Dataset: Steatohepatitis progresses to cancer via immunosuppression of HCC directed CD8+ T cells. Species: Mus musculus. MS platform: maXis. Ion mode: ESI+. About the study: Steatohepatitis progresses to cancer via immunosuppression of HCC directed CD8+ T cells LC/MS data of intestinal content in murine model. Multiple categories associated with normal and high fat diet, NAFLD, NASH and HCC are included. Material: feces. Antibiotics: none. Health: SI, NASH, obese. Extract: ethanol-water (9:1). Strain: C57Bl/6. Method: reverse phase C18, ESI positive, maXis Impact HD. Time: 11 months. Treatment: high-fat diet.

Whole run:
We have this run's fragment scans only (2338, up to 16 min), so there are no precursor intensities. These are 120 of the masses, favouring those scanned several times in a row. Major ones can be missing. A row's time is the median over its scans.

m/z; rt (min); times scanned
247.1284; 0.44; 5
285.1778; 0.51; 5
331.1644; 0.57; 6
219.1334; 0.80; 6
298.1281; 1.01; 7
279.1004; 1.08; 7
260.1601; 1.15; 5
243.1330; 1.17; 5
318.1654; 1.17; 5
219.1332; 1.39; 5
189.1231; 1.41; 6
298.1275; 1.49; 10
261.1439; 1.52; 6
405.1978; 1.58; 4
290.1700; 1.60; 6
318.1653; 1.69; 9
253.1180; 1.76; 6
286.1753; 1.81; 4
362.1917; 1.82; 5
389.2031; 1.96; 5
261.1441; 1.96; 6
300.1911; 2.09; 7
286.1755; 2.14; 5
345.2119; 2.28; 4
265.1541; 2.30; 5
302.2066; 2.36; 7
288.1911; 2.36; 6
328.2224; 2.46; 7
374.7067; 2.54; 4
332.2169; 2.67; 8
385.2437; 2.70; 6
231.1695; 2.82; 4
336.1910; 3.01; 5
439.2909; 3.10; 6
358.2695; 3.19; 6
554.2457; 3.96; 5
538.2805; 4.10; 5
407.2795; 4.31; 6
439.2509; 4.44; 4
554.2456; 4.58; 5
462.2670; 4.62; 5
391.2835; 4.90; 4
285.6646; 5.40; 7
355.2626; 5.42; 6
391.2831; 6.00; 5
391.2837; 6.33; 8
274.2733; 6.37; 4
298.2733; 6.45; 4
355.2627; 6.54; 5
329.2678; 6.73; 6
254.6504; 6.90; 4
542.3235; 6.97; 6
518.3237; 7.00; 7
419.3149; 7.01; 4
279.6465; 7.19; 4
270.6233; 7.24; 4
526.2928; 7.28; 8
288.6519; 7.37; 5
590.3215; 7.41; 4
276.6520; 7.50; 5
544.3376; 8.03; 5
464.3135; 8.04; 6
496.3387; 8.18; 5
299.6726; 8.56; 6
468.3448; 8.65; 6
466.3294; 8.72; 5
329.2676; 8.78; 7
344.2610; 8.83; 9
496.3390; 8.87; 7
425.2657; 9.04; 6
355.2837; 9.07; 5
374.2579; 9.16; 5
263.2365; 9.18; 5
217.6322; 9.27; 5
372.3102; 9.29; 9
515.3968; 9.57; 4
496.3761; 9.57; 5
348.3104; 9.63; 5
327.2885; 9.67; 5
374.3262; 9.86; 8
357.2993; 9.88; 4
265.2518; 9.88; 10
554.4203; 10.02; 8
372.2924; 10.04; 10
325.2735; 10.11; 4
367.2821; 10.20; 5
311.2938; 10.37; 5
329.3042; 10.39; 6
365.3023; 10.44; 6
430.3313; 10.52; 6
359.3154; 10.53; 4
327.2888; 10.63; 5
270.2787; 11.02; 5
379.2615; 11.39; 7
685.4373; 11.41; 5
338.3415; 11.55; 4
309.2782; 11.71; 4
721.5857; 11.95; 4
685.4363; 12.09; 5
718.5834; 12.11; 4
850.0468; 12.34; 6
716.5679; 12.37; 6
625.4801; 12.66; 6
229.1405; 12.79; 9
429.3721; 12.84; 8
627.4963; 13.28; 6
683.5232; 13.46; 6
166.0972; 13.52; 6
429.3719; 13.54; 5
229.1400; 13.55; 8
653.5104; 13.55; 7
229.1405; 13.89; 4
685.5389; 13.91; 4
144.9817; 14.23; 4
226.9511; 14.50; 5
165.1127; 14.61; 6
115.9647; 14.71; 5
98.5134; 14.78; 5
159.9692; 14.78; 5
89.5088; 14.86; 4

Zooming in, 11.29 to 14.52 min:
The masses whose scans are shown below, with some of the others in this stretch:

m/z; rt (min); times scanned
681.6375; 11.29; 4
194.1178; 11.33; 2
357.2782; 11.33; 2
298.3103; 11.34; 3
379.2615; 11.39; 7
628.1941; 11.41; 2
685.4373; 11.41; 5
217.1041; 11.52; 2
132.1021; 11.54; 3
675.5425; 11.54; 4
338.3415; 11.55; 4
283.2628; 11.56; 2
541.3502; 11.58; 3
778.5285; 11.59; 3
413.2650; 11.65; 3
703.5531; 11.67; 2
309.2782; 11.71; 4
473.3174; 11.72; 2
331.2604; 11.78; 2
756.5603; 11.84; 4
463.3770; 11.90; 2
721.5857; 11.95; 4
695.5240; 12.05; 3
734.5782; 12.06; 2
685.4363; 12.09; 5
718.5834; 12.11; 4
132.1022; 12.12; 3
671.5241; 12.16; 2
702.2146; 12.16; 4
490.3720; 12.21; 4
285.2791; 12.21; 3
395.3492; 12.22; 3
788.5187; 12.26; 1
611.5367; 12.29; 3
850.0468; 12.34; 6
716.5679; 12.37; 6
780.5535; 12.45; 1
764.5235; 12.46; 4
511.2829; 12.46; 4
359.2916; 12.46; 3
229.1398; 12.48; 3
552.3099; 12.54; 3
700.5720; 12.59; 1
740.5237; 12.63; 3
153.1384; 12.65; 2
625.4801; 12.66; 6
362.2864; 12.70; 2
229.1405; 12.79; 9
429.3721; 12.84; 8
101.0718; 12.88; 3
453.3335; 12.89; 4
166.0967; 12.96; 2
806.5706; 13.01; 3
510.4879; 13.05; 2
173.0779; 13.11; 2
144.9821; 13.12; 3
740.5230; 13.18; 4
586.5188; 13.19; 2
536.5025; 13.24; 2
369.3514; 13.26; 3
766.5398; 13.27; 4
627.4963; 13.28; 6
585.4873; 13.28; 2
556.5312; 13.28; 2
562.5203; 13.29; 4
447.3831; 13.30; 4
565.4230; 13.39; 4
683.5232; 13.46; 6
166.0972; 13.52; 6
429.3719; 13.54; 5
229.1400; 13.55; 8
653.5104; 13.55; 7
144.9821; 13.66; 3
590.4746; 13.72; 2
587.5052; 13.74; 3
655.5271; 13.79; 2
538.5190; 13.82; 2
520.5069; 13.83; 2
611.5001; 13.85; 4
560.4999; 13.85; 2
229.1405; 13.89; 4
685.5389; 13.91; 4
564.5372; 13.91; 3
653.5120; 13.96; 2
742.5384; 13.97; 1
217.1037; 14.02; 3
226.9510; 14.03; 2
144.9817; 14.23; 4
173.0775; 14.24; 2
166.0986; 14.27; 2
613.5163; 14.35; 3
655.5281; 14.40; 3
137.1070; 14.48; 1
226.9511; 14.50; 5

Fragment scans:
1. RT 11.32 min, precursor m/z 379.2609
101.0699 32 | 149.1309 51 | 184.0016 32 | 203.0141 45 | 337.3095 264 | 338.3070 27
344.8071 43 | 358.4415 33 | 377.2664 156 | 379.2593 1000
Best ion formula, uncertain: C24H36NaO2+. Another ion of the same compound would help confirm this.

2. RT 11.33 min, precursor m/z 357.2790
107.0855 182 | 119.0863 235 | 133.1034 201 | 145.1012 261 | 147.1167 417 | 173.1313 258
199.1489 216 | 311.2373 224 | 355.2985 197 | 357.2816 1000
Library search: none. No formula scored well. Precursor loses C2H6O to 311.2373. By mass alone: 147.1167 C11H15+, 145.1012 C11H13+, 107.0855 C8H11+.

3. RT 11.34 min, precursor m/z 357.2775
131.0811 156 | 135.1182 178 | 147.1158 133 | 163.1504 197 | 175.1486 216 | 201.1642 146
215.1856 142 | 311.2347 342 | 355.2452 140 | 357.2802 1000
Best ion formula, uncertain: C24H37O2+.

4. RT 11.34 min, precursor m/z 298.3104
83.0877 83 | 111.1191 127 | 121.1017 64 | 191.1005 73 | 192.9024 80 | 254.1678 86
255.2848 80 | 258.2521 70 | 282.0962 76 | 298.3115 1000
Best ion formula, uncertain: C19H40NO+.

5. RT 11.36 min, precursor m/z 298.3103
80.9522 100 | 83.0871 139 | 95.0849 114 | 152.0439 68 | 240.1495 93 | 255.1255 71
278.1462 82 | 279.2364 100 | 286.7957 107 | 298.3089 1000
Best ion formula, uncertain: C19H40NO+. This scan alone may not settle the call.

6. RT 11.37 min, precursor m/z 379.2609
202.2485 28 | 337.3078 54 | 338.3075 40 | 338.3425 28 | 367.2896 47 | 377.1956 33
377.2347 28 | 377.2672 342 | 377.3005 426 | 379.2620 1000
Ion formula C24H36NaO2+; adduct and structure open. Another ion of the same compound would help confirm this.

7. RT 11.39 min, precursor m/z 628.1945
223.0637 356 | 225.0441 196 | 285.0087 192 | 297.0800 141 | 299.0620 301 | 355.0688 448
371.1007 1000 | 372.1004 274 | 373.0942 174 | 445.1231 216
Reads as siloxane background ion.

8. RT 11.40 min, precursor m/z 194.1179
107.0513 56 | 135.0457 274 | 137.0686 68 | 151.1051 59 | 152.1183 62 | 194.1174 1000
Ion formula C11H16NO2+; adduct and structure open. This scan alone may not settle the call.

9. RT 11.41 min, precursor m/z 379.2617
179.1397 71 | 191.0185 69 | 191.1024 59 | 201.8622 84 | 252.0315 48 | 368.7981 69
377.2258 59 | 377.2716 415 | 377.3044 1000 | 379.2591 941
Best ion formula, uncertain: C24H36NaO2+. Another ion of the same compound would help confirm this. Much of the strong signal is not assigned to this ion.

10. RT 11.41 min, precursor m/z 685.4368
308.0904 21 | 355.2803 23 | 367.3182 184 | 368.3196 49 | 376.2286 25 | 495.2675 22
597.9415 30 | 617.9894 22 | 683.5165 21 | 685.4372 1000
Best ion formula, uncertain: C42H63NaO4P+. Another ion of the same compound would help confirm this.

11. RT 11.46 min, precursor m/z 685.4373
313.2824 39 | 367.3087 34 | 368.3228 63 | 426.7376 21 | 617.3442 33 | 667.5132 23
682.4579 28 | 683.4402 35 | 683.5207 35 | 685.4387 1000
Best ion formula, uncertain: C42H63NaO4P+. Another ion of the same compound would help confirm this.

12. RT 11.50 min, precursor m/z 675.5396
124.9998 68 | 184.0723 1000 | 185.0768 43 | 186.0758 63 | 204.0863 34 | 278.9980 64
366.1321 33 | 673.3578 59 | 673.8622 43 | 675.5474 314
sphingomyelin; SM 32:1;O2; C37H75N2O6P; [M+H]+. Sum composition; the individual chains are not resolved.
Peaks: 675.5474: C37H76N2O6P+ precursor | 124.9998: C2H6O4P+

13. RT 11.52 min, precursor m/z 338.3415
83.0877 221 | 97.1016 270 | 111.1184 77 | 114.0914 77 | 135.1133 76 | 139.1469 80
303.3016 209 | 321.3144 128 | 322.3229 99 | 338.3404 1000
Likely the lipid FA 22:1 amide (C22H43NO, [M+H]+).

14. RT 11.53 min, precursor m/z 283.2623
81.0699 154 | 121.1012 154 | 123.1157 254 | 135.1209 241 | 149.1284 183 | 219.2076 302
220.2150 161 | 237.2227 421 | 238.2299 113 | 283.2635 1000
Ion formula C18H35O2+; adduct and structure open.

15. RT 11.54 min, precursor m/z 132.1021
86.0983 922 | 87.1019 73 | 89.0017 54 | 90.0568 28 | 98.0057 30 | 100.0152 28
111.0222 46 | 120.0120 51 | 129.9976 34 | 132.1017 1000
Ion formula C6H14NO2+; adduct and structure open. This scan alone may not settle the call.

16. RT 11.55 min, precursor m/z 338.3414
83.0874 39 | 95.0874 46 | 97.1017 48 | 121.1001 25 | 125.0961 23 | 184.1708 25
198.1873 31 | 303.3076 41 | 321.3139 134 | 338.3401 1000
Ion formula C22H44NO+; adduct and structure open. This scan alone may not settle the call.

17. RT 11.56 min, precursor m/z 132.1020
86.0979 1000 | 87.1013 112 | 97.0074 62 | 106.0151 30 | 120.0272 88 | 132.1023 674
Ion formula C6H14NO2+; adduct and structure open. This scan alone may not settle the call.

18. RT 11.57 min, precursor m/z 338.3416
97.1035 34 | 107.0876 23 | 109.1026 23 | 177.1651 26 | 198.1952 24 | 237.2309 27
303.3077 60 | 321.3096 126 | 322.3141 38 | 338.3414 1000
Best ion formula, uncertain: C22H44NO+.

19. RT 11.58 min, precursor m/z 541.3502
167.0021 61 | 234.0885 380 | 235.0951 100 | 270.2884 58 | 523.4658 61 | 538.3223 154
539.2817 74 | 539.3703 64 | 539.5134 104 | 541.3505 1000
Best ion formula, uncertain: C31H50NaO6+. Another ion of the same compound would help confirm this.

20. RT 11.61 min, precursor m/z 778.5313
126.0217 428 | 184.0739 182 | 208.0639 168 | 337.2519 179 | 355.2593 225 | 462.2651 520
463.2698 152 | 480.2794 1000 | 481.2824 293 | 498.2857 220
Ion formula C42H78NNaO8P+; adduct and structure open. Another ion of the same compound would help confirm this.

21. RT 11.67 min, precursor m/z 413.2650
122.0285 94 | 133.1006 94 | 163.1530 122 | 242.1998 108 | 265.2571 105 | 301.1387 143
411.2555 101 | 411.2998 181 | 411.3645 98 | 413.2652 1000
Best ion formula, uncertain: C24H38NaO4+. This scan alone may not settle the call.

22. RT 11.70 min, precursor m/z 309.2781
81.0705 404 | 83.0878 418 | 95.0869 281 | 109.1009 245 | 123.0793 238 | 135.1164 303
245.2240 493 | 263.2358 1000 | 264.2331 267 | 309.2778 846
Ion formula C20H37O2+; adduct and structure open. This scan alone may not settle the call.

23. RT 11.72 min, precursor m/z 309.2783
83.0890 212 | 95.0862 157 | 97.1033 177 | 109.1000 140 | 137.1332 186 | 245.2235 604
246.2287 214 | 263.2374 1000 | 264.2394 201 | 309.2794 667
Ion formula C20H37O2+; adduct and structure open. This scan alone may not settle the call.

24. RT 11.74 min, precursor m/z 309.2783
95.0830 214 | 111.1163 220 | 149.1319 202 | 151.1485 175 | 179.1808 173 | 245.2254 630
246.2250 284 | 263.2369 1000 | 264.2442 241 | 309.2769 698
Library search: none. No formula scored well. Precursor loses C2H6O to 263.2369. By mass alone: 151.1485 C11H19+, 149.1319 C11H17+, 111.1163 C8H15+.

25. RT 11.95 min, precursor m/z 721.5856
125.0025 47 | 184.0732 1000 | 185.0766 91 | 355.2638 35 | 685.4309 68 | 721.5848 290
Likely formula C39H81N2O7P ([M+H]+, ion C39H82N2O7P+).
Peaks: 721.5848: C39H82N2O7P+ precursor | 184.0732: C5H15NO4P+

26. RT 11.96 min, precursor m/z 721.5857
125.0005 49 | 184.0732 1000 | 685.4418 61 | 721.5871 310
Likely formula C39H81N2O7P ([M+H]+, ion C39H82N2O7P+).
Peaks: 721.5871: C39H82N2O7P+ precursor | 184.0732: C5H15NO4P+ | 125.0005: C2H6O4P+

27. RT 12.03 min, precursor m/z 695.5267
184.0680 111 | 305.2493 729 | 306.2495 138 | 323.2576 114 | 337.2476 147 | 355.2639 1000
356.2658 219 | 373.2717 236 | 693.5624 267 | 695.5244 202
Ion formula C44H71O6+; adduct and structure open. This scan alone may not settle the call.

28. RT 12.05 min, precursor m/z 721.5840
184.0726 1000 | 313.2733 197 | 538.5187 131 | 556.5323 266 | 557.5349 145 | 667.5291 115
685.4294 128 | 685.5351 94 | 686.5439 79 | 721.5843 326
Likely the lipid SM 34:0;O3 (C39H81N2O7P, [M+H]+).
Peaks: 721.5843: C39H82N2O7P+ precursor | 667.5291: C39H74NO5P+• | 556.5323: C34H70NO4+ | 538.5187: C34H68NO3+ | 313.2733: C19H37O3+ | 184.0726: C5H15NO4P+

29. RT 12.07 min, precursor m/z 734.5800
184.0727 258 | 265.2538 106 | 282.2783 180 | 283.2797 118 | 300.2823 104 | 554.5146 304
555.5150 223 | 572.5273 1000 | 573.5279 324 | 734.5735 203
Likely formula C40H79NO10 ([M+H]+, ion C40H80NO10+). This scan alone may not settle the call.
Peaks: 734.5735: C40H80NO10+ precursor | 572.5273: C34H70NO5+ | 555.5150: C38H67O2+ | 554.5146: C34H68NO4+ | 300.2823: C22H36+• | 282.2783: C18H36NO+ | 265.2538: C18H33O+

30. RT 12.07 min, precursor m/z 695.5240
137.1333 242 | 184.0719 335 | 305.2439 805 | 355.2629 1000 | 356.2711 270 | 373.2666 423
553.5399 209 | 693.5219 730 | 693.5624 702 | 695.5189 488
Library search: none. No formula scored well. By mass alone: 137.1333 C10H17+.

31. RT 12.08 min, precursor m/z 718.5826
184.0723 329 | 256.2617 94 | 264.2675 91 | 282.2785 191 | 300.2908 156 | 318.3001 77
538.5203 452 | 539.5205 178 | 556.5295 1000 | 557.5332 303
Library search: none. No formula scored well. Precursor loses C6H10O5 to 556.5295, C6H12O6 to 538.5203.

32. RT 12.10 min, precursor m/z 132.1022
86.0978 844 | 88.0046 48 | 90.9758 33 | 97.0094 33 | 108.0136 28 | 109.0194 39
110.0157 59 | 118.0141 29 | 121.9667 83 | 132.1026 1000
Best ion formula, uncertain: C6H14NO2+. This scan alone may not settle the call.

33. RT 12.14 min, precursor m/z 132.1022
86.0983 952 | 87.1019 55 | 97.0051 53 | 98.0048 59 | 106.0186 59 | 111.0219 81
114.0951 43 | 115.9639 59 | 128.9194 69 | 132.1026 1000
Ion formula C6H14NO2+; adduct and structure open. This scan alone may not settle the call.

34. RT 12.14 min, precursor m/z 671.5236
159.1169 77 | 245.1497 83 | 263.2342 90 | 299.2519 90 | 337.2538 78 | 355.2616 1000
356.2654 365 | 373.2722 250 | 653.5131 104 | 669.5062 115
Ion formula C42H71O6+; adduct and structure open.

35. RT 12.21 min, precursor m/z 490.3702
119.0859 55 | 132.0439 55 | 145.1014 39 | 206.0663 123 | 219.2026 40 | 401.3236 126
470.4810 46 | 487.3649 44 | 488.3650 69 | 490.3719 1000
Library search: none. No formula scored well. By mass alone: 145.1014 C11H13+, 119.0859 C9H11+.

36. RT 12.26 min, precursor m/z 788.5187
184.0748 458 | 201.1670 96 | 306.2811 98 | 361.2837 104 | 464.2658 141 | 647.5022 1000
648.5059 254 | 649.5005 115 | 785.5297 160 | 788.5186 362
Best ion formula, uncertain: C45H75NO8P+.

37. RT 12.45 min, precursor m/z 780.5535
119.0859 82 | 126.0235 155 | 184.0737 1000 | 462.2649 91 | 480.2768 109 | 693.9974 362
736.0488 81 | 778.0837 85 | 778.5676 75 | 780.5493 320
Fragments are those of a phosphatidylcholine. Mass fits PC 36:5, C44H78NO8P, as [M+H]+. Only the total of carbons and double bonds is known.
Peaks: 780.5493: C44H79NO8P+ precursor | 184.0737: C5H15NO4P+ | 119.0859: C9H11+

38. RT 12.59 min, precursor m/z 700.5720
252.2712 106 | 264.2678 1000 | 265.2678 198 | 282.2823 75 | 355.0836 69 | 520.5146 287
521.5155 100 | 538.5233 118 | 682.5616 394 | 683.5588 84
Level 3: HexCer 18:1;O2/16:0 | C40H77NO8 | [M+H]+. Double-bond positions are not determined.
Peaks: 682.5616: C40H76NO7+ | 264.2678: C18H34N+

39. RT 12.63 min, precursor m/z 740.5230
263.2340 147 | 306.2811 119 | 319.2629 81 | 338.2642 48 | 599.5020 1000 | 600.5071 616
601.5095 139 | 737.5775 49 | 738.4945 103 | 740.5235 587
PE 36:4, C41H74NO8P, [M+H]+; phosphatidylethanolamine by its class-specific fragments.
Peaks: 740.5235: C41H75NO8P+ precursor | 599.5020: C39H67O4+ | 319.2629: C21H35O2+

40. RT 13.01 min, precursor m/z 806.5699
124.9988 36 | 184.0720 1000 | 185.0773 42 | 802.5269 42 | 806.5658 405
Ion formula C46H81NO8P+; adduct and structure open.

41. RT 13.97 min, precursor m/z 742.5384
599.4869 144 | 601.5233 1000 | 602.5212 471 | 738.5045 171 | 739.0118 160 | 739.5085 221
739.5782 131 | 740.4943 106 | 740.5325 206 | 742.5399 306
Ion formula C41H77NO8P+; adduct and structure open.

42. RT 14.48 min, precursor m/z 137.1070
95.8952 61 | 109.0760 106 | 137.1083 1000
Likely formula C8H12N2 ([M+H]+, ion C8H13N2+). This scan alone may not settle the call.
Peaks: 137.1083: C8H13N2+ precursor | 109.0760: C6H9N2+
Candidates for C8H12N2 [M+H]+, with the chance of each: 3-buta-1,2,3-trienylpyrrolidin-3-amine, C=C=C=CC1(N)CCNC1: 7% | NCc1cccc(CN)c1: 4% | 2-methanimidoyl-3-methylidenecyclohexen-1-amine, C=C1CCCC(N)=C1C=N: 3% | none of these: 86%

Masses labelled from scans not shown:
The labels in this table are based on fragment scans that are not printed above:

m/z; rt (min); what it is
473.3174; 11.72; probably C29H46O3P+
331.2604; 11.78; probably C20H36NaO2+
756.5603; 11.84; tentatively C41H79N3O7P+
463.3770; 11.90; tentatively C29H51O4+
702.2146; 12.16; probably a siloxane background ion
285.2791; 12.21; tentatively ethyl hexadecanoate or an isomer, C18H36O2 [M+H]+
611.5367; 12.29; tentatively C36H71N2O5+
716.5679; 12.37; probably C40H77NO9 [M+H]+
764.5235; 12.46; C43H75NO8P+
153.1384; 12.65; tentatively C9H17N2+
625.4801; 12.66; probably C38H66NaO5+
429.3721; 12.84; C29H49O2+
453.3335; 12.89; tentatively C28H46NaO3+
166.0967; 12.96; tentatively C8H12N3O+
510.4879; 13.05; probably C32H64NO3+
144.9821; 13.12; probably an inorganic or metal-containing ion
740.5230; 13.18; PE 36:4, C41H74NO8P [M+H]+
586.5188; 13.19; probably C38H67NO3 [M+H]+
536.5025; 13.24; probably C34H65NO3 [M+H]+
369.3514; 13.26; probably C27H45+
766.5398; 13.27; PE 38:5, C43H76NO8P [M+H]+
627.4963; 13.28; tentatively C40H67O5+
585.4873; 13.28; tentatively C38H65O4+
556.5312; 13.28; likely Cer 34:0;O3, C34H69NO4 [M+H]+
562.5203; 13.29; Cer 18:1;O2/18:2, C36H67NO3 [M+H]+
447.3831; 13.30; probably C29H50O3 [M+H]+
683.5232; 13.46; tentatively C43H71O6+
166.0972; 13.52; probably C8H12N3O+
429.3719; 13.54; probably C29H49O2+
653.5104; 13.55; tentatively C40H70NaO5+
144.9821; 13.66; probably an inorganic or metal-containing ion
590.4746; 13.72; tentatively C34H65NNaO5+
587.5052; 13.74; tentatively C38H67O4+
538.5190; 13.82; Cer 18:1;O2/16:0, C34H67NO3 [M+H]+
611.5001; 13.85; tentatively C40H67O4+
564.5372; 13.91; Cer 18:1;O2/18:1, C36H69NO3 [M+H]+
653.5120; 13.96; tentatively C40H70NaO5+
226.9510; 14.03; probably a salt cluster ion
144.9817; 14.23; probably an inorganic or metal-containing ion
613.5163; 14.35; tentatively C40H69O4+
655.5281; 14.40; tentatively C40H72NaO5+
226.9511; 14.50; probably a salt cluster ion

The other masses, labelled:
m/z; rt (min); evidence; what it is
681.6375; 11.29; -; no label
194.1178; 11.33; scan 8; probably C11H16NO2+
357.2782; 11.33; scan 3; tentatively C24H37O2+
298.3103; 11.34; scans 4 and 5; tentatively C19H40NO+
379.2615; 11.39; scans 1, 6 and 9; tentatively C24H36NaO2+
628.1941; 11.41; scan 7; probably a siloxane background ion
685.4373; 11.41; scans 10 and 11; tentatively C42H63NaO4P+
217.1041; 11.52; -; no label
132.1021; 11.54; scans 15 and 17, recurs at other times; probably C6H14NO2+ (perhaps background, or a peak's tail)
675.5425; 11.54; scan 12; SM 32:1;O2, C37H75N2O6P [M+H]+
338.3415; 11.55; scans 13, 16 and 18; likely FA 22:1 amide, C22H43NO [M+H]+, usually a lab contaminant
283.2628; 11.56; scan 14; probably C18H35O2+
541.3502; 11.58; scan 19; tentatively C31H50NaO6+
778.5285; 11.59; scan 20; probably C42H78NNaO8P+
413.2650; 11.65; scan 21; tentatively C24H38NaO4+
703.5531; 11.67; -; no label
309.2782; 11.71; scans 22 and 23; probably C20H37O2+
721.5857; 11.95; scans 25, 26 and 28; likely SM 34:0;O3, C39H81N2O7P [M+H]+
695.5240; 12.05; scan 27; probably C44H71O6+
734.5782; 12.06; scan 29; probably C40H79NO10 [M+H]+
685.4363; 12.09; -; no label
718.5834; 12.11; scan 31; no label
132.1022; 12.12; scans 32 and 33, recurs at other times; tentatively C6H14NO2+ (perhaps background, or a peak's tail)
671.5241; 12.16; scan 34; probably C42H71O6+
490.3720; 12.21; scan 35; no label
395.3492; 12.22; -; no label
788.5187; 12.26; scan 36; tentatively C45H75NO8P+
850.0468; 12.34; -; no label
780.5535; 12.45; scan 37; PC 36:5, C44H78NO8P [M+H]+
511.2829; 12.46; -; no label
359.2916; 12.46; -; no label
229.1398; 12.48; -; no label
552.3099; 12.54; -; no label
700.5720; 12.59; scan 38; HexCer 18:1;O2/16:0, C40H77NO8 [M+H]+
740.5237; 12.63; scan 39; PE 36:4, C41H74NO8P [M+H]+
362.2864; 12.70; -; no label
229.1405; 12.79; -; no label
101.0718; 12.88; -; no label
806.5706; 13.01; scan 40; probably C46H81NO8P+
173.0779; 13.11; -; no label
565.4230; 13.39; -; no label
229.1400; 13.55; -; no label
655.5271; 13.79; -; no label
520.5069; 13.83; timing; probably [M+H-H2O]+ of the molecule that gives 538.5190 (Cer 18:1;O2/16:0)
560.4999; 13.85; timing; probably [M+Na]+ of the molecule that gives 538.5190 (Cer 18:1;O2/16:0)
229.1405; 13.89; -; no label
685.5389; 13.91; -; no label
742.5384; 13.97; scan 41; probably C41H77NO8P+
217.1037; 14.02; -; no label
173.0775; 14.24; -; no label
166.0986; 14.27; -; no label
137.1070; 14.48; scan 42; probably C8H12N2 [M+H]+

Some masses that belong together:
- At 13.82 min, 3 masses probably come from one molecule, Cer 18:1;O2/16:0 (C34H67NO3): 538.5190 [M+H]+, 560.4999 [M+Na]+ and 520.5069 [M+H-H2O]+.